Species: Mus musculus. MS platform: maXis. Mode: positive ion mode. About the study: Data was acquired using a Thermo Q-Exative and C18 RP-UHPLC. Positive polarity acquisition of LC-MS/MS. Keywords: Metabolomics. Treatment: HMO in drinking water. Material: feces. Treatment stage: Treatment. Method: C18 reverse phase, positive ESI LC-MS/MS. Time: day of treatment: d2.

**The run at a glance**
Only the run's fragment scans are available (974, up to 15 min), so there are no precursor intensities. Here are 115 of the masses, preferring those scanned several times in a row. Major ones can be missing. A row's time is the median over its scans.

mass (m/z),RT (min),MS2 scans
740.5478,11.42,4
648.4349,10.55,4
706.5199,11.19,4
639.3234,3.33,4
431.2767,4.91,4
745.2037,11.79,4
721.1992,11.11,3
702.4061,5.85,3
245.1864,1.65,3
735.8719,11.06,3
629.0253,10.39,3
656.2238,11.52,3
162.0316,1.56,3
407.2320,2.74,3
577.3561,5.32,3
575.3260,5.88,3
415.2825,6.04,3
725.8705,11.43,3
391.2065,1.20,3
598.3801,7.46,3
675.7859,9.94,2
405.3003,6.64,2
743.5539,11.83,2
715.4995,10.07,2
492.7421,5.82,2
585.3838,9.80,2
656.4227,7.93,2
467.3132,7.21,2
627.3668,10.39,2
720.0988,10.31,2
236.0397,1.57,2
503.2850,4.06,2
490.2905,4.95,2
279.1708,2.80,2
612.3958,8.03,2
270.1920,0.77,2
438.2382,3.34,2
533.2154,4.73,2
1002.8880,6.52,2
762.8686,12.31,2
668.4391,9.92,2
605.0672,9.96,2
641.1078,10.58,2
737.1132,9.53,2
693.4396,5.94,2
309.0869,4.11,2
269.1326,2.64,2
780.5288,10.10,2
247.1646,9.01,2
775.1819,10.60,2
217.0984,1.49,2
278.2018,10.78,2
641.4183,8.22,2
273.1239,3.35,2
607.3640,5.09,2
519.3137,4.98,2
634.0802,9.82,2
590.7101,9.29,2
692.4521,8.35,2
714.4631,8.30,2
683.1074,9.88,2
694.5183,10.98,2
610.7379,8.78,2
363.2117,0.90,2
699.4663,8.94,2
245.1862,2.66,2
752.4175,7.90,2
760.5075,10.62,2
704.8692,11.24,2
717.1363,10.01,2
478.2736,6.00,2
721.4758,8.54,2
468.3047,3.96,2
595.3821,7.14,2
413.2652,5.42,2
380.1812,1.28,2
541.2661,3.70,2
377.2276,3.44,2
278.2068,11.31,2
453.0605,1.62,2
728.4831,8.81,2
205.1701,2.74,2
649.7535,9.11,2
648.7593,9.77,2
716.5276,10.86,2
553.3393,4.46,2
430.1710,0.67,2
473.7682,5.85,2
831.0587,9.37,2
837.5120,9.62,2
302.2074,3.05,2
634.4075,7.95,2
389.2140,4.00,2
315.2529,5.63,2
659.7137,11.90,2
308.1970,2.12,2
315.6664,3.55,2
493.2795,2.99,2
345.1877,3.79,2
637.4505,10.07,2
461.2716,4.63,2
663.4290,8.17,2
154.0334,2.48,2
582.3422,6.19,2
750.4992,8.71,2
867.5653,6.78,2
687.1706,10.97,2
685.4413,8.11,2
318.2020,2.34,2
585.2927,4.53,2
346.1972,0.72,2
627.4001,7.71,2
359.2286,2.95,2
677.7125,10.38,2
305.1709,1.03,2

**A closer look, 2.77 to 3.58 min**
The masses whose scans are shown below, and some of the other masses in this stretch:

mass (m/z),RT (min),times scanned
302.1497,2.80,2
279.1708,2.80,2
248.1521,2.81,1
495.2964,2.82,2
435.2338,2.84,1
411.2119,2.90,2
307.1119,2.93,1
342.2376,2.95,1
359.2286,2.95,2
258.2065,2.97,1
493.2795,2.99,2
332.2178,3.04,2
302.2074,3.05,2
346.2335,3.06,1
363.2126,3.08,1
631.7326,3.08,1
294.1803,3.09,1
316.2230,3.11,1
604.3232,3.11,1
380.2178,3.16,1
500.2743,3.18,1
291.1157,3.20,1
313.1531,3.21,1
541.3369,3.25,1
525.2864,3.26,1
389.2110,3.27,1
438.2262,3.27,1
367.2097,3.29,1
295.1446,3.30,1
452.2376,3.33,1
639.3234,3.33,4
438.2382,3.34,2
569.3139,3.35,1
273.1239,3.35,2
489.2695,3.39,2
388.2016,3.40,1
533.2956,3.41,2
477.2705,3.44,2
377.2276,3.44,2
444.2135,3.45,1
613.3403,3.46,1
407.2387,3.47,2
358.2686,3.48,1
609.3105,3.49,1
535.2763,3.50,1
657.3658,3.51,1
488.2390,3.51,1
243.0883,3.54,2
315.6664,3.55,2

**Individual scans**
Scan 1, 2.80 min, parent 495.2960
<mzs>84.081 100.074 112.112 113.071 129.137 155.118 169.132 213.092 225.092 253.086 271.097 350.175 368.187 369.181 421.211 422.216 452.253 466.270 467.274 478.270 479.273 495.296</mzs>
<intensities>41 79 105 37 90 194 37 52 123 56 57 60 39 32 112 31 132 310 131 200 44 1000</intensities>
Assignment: Ion C28H39N4O4+, likely [M+H]+ of C28H38N4O4; structure open. Estimated probability 0.96. Class: Macrolactams.
Chance of each structure for C28H38N4O4 [M+H]+:
O=C1CC2NCCCNCCCCN(CCCN1)C(=O)CCc1ccc(O)c(c1)Oc1ccc2cc1 (in silico), p=18%
something else, p=82%
Peaks:
495.296 C28H39N4O4+ (precursor)
478.270 C28H36N3O4+ (NH3 lost)
466.270 C27H36N3O4+ (CH3N lost)
452.253 C26H34N3O4+ (C2H5N lost)
421.211 C25H29N2O4+ (C3H10N2 lost)
369.181 C21H25N2O4+ (C7H14N2 lost)
368.187 C25H24N2O+•
350.175 C22H24NO3+ (C6H15N3O lost)
253.086 C16H13O3+
225.092 C15H13O2+
213.092 C14H13O2+
155.118 C8H15N2O+
113.071 C5H9N2O+
112.112 C7H14N+
84.081 C5H10N+

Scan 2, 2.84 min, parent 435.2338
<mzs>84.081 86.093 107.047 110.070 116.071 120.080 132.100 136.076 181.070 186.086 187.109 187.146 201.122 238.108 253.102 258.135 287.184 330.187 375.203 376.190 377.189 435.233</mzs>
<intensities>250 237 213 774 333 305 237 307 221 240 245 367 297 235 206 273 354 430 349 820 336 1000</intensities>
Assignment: By mass alone: 136.076 C8H10NO+, 120.080 C8H10N+, 116.071 C5H10NO2+, 84.081 C5H10N+.

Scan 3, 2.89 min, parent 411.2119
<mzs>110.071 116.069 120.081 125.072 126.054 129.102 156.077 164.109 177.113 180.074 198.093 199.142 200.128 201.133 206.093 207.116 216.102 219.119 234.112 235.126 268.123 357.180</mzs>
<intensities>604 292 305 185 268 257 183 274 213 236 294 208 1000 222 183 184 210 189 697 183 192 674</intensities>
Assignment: Tentative composition C20H31N2O7+. A better scan would help confirm this.

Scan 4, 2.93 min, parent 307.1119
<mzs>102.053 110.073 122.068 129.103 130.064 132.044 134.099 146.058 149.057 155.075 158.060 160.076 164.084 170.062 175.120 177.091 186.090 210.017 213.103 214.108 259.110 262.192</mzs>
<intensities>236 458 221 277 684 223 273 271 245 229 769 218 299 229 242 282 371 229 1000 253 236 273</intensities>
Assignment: Unknown.

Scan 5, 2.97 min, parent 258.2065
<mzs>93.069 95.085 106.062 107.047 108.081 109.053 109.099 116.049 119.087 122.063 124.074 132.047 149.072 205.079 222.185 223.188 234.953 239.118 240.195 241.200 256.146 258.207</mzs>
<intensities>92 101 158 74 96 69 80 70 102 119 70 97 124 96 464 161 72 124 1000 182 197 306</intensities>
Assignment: The ion is C14H28NO3+. Estimated probability 0.93.
Peaks:
258.207 C14H28NO3+ (precursor)
240.195 C14H26NO2+ (H2O lost)
222.185 C14H24NO+ (2 H2O lost)
108.081 C7H10N+
95.085 C7H11+ (C7H17NO3 lost)
93.069 C7H9+

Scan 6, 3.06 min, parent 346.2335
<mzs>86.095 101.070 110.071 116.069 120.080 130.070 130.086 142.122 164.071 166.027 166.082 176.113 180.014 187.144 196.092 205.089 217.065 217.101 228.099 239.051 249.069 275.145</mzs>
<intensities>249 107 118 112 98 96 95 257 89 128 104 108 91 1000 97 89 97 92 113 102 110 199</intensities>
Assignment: Tentative composition C16H32N3O5+. A better scan would help confirm this. Estimated probability 0.78.
Chance of each structure for C16H31N3O5 [M+H]+:
Thr-Leu-Ile, CCC(C)C(NC(=O)C(CC(C)C)NC(=O)C(N)C(C)O)C(=O)O, p=15%
Thr-Leu-Leu, CC(C)CC(NC(=O)C(CC(C)C)NC(=O)C(N)C(C)O)C(=O)O, p=9%
Thr-Ile-Ile, CCC(C)C(NC(=O)C(NC(=O)C(N)C(C)O)C(C)CC)C(=O)O, p=8%
Thr-Ile-Leu, CCC(C)C(NC(=O)C(N)C(C)O)C(=O)NC(CC(C)C)C(=O)O, p=6%
something else, p=62%
Peaks:
228.099 C11H16O5+•
196.092 C5H14N3O5+ (C11H18 lost)
187.144 C9H19N2O2+ (C7H13NO3 lost)
166.082 C4H12N3O4+ (C12H20O lost)
164.071 C9H10NO2+
142.122 C8H16NO+
130.086 C6H12NO2+
120.080 C8H10N+
110.071 C5H8N3+
86.095 C5H12N+

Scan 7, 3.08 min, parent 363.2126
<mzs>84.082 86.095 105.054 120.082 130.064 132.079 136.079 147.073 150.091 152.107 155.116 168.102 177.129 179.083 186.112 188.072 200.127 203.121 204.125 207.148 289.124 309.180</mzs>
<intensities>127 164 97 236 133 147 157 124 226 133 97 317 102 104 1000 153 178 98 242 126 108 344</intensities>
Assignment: Losses from the precursor: 3 H2O to 309.180. By mass alone: 152.107 C9H14NO+, 105.054 C4H9O3+.

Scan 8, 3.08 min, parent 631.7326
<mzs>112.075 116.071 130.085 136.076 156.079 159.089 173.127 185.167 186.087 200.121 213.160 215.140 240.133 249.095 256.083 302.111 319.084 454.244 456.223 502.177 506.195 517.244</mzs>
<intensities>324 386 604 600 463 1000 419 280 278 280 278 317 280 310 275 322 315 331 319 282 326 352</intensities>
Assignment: By mass alone: 116.071 C5H10NO2+.

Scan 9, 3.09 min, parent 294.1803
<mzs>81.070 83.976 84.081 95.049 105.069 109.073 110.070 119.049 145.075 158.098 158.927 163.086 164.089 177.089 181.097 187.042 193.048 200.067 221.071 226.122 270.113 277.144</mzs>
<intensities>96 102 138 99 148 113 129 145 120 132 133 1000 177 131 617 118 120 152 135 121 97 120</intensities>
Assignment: Ion C15H24N3O3+, likely [M+H]+ of C15H23N3O3; structure open. A better scan would help confirm this. Estimated probability 0.74.
Peaks:
181.097 C9H13N2O2+ (C6H11NO lost)
177.089 C9H11N3O+•
163.086 C9H11N2O+ (C6H13NO2 lost)
145.075 C9H9N2+ (C6H15NO3 lost)
119.049 C8H7O+ (C7H17N3O2 lost)
95.049 C6H7O+ (C9H17N3O2 lost)
84.081 C5H10N+
81.070 C6H9+

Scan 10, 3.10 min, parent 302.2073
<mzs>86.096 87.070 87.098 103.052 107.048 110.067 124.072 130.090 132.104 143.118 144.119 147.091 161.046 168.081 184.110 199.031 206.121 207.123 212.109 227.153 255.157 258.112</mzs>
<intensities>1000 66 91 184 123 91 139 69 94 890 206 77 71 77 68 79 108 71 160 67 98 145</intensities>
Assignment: Tentative composition C14H28N3O4+. A better scan would help confirm this. Estimated probability 0.79.
Chance of each structure for C14H27N3O4 [M+H]+:
Gly-Leu-Ile, CCC(C)C(NC(=O)C(CC(C)C)NC(=O)CN)C(=O)O, p=11%
Gly-Ile-Ile, CCC(C)C(NC(=O)C(NC(=O)CN)C(C)CC)C(=O)O, p=10%
Val-Ala-Ile, CCC(C)C(NC(=O)C(C)NC(=O)C(N)C(C)C)C(=O)O, p=9%
Gly-Ile-Leu, CCC(C)C(NC(=O)CN)C(=O)NC(CC(C)C)C(=O)O, p=6%
Ala-Val-Ile, CCC(C)C(NC(=O)C(NC(=O)C(C)N)C(C)C)C(=O)O, p=4%
something else, p=60%
Peaks:
147.091 C9H11N2+
143.118 C7H15N2O+ (C7H13NO3 lost)
86.096 C5H12N+

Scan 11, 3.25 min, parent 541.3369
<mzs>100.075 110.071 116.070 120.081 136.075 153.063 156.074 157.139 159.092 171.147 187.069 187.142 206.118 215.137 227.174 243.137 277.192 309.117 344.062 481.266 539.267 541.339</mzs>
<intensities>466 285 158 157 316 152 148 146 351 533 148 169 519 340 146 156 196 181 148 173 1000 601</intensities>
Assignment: By mass alone: 120.081 C8H10N+, 110.071 C5H8N3+.

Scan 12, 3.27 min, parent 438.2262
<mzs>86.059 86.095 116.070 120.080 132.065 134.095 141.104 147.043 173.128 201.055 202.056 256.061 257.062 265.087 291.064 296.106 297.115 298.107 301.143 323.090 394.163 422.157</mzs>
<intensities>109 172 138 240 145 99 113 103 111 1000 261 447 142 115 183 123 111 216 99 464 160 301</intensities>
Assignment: Tentative composition C26H32NO5+. A better scan would help confirm this. Estimated probability 0.80.
Peaks:
394.163 C23H24NO5+ (C3H8 lost)
323.090 C19H15O5+ (C7H17N lost)
301.143 C18H21O4+ (C8H11NO lost)
298.107 C17H16NO4+ (C9H16O lost)
265.087 C17H13O3+ (C9H19NO2 lost)
201.055 C12H9O3+
147.043 C9H7O2+
132.065 C5H10NO3+
116.070 C5H10NO2+

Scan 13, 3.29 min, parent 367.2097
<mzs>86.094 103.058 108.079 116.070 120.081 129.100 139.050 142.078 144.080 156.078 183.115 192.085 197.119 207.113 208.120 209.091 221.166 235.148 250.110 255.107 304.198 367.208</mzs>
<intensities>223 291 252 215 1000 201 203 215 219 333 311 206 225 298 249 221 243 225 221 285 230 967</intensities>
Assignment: By mass alone: 144.080 C10H10N+, 139.050 C6H7N2O2+, 120.081 C8H10N+, 116.070 C5H10NO2+.

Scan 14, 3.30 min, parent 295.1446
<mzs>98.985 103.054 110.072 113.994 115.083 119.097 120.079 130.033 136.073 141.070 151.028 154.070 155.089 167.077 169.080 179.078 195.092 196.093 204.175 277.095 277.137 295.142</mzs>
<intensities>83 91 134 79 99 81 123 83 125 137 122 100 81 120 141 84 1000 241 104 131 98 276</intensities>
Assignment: Tentative composition C18H19N2O2+. Another ion of the same compound would help confirm this.

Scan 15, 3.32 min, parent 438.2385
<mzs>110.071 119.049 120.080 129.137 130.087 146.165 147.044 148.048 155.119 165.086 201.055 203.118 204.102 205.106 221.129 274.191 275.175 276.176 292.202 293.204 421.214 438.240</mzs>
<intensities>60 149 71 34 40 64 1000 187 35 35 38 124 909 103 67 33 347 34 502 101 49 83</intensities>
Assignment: Tentative: Dicoumaroyl Spermidine (C25H31N3O4, [M+H]+), O=C(C=Cc1ccc(O)cc1)NCCCCNCCCNC(=O)C=Cc1ccc(O)cc1, or a close isomer.
Peaks:
438.240 C25H32N3O4+ (precursor)
292.202 C16H26N3O2+ (C9H6O2 lost)
275.175 C16H23N2O2+ (C9H9NO2 lost)
274.191 C16H24N3O+ (C9H8O3 lost)
221.129 C12H17N2O2+
204.102 C12H14NO2+
203.118 C12H15N2O+
147.044 C9H7O2+
146.165 C7H20N3+
119.049 C8H7O+

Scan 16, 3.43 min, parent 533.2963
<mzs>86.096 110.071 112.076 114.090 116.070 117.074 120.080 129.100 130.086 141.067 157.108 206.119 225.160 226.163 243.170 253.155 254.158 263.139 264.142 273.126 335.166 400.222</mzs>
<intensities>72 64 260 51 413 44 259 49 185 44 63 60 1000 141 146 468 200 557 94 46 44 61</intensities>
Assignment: Ion C27H41N4O7+, likely [M+H]+ of C27H40N4O7; structure open. Estimated probability 0.91.
Peaks:
400.222 C22H30N3O4+ (C5H11NO3 lost)
273.126 C20H17O+
263.139 C14H19N2O3+
253.155 C13H21N2O3+
243.170 C12H23N2O3+
225.160 C12H21N2O2+
157.108 C6H13N4O+
141.067 C6H9N2O2+
130.086 C6H12NO2+
120.080 C8H10N+
116.070 C5H10NO2+
112.076 C6H10NO+
110.071 C5H8N3+
86.096 C5H12N+

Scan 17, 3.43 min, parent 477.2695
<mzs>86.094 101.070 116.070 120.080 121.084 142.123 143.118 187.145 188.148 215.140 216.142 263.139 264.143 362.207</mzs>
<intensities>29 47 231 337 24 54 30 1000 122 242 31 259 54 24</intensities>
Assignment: Ion C24H37N4O6+, likely [M+H]+ of C24H36N4O6; structure open. Estimated probability 0.98. Class: Polypeptides.
Chance of each structure for C24H36N4O6 [M+H]+:
CCC(C)C(NC(=O)C(N)C(C)O)C(=O)NC(Cc1ccccc1)C(=O)N1CCCC1C(=O)O (in silico), p=13%
CC(C)CC(NC(=O)C(N)C(C)O)C(=O)NC(Cc1ccccc1)C(=O)N1CCCC1C(=O)O (in silico), p=8%
something else, p=79%
Peaks:
263.139 C14H19N2O3+
215.140 C10H19N2O3+
187.145 C9H19N2O2+
142.123 C8H16NO+
120.080 C8H10N+
116.070 C5H10NO2+

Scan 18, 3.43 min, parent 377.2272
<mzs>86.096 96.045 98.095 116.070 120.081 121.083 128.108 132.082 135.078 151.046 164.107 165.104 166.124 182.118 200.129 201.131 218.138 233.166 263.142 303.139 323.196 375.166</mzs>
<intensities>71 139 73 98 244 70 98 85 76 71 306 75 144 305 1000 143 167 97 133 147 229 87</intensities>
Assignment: Ion C17H33N2O7+, likely [M+H]+ of C17H32N2O7; structure open. Estimated probability 0.76.
Peaks:
323.196 C17H27N2O4+ (3 H2O lost)
233.166 C14H21N2O+
218.138 C10H20NO4+ (C7H13NO3 lost)
200.129 C10H18NO3+ (C7H15NO4 lost)
182.118 C10H16NO2+ (C7H17NO5 lost)
164.107 C10H14NO+
120.081 C8H10N+
116.070 C5H10NO2+
96.045 C5H6NO+
86.096 C5H12N+

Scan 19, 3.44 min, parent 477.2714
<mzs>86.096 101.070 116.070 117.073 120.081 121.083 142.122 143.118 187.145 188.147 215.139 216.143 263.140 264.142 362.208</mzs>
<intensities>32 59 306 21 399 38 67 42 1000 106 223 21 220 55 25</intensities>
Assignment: Ion C24H37N4O6+, likely [M+H]+ of C24H36N4O6; structure open. Estimated probability 0.99. Class: Polypeptides.
Chance of each structure for C24H36N4O6 [M+H]+:
CCC(C)C(NC(=O)C(N)C(C)O)C(=O)NC(Cc1ccccc1)C(=O)N1CCCC1C(=O)O (in silico), p=13%
CC(C)CC(NC(=O)C(N)C(C)O)C(=O)NC(Cc1ccccc1)C(=O)N1CCCC1C(=O)O (in silico), p=8%
something else, p=79%
Peaks:
263.140 C14H19N2O3+
215.139 C10H19N2O3+
187.145 C9H19N2O2+
143.118 C7H15N2O+
142.122 C8H16NO+
120.081 C8H10N+
116.070 C5H10NO2+
101.070 C4H9N2O+

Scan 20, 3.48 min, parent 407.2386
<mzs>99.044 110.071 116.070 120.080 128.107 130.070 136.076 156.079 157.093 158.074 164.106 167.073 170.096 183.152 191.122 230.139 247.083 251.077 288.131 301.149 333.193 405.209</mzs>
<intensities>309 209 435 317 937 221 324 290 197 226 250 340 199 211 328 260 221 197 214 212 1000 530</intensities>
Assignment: By mass alone: 170.096 C12H12N+, 136.076 C8H10NO+, 128.107 C7H14NO+, 120.080 C8H10N+, 116.070 C5H10NO2+.

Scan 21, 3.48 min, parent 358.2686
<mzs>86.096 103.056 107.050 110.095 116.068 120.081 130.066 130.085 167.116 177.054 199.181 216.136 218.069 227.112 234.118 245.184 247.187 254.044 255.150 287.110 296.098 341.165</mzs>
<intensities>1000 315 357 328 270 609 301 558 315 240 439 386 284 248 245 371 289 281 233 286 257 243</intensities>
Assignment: Tentative composition C18H36N3O4+. A better scan would help confirm this. Much of the strong signal is not assigned to this ion.

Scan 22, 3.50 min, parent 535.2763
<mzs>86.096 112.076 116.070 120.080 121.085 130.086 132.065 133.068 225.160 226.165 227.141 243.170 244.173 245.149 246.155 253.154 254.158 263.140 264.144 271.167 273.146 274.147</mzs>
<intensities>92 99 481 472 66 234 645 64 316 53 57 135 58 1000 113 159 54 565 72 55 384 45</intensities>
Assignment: Ion C26H39N4O8+, likely [M+H]+ of C26H38N4O8; structure open. Estimated probability 0.92. Class: Polypeptides.
Peaks:
273.146 C15H19N3O2+•
263.140 C14H19N2O3+
253.154 C13H21N2O3+
245.149 C11H21N2O4+
243.170 C12H23N2O3+
225.160 C12H21N2O2+
132.065 C5H10NO3+
130.086 C6H12NO2+
120.080 C8H10N+
116.070 C5H10NO2+
112.076 C6H10NO+
86.096 C5H12N+

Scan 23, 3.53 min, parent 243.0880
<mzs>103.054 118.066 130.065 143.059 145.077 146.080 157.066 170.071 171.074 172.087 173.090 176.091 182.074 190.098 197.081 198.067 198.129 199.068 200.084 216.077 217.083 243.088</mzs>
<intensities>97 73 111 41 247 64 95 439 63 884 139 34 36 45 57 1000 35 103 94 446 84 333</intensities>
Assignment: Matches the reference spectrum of lumichrome. Formula C12H10N4O2, ion [M+H]+, structure Cc1cc2nc3[nH]c(=O)[nH]c(=O)c3nc2cc1C. No standard was run, so an isomer is possible.
Peaks:
243.088 C12H11N4O2+ (precursor)
216.077 C11H10N3O2+ (HCN lost)
198.067 C11H8N3O+ (CH3NO lost)
197.081 C11H9N4+ (CH2O2 lost)
172.087 C10H10N3+ (C2HNO2 lost)
170.071 C10H8N3+ (C2H3NO2 lost)
130.065 C9H8N+ (C3H3N3O2 lost)
118.066 C8H8N+ (C4H3N3O2 lost)
103.054 C8H7+ (C4H4N4O2 lost)

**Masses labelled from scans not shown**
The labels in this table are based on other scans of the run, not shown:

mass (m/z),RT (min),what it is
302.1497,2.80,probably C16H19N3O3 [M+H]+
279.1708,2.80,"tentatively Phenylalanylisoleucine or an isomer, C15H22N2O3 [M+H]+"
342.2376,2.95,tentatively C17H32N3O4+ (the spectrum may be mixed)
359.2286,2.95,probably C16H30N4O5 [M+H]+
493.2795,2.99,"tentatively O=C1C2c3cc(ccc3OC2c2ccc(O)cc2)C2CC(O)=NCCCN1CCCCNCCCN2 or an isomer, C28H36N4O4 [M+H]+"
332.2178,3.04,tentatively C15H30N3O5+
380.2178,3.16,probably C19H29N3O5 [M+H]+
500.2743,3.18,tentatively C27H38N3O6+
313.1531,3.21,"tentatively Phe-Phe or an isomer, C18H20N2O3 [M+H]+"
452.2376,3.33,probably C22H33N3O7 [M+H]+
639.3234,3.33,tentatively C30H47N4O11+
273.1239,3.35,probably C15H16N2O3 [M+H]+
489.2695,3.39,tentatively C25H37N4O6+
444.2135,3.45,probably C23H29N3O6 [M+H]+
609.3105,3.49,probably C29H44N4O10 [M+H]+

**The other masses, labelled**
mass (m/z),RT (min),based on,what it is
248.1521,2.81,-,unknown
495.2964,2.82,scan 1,probably C28H38N4O4 [M+H]+
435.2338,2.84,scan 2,unknown
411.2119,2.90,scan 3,tentatively C20H31N2O7+
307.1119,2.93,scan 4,unknown
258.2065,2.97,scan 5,C14H28NO3+
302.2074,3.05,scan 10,tentatively C14H28N3O4+
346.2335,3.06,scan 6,tentatively C16H32N3O5+
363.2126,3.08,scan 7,unknown
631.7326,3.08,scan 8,unknown
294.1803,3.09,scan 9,probably C15H23N3O3 [M+H]+
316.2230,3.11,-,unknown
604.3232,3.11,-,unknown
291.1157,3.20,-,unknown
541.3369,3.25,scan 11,unknown
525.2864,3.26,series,"likely a PEG-type polymer or detergent, in a series 44.026 Da apart in neutral mass"
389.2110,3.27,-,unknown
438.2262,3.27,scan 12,tentatively C26H32NO5+
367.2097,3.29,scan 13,unknown
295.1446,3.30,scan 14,tentatively C18H19N2O2+
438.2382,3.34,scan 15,"tentatively Dicoumaroyl Spermidine or an isomer, C25H31N3O4 [M+H]+"
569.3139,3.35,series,"likely a PEG-type polymer or detergent, in a series 44.026 Da apart in neutral mass"
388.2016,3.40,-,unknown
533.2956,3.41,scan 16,probably C27H40N4O7 [M+H]+
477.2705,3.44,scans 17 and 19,probably C24H36N4O6 [M+H]+
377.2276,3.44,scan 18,probably C17H32N2O7 [M+H]+
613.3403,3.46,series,"likely a PEG-type polymer or detergent, in a series 44.026 Da apart in neutral mass"
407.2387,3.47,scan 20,unknown
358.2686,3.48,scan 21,tentatively C18H36N3O4+ (the spectrum may be mixed)
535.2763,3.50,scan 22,probably C26H38N4O8 [M+H]+
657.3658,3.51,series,"likely a PEG-type polymer or detergent, in a series 44.026 Da apart in neutral mass"
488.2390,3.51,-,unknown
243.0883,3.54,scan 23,"putatively lumichrome, C12H10N4O2 [M+H]+"
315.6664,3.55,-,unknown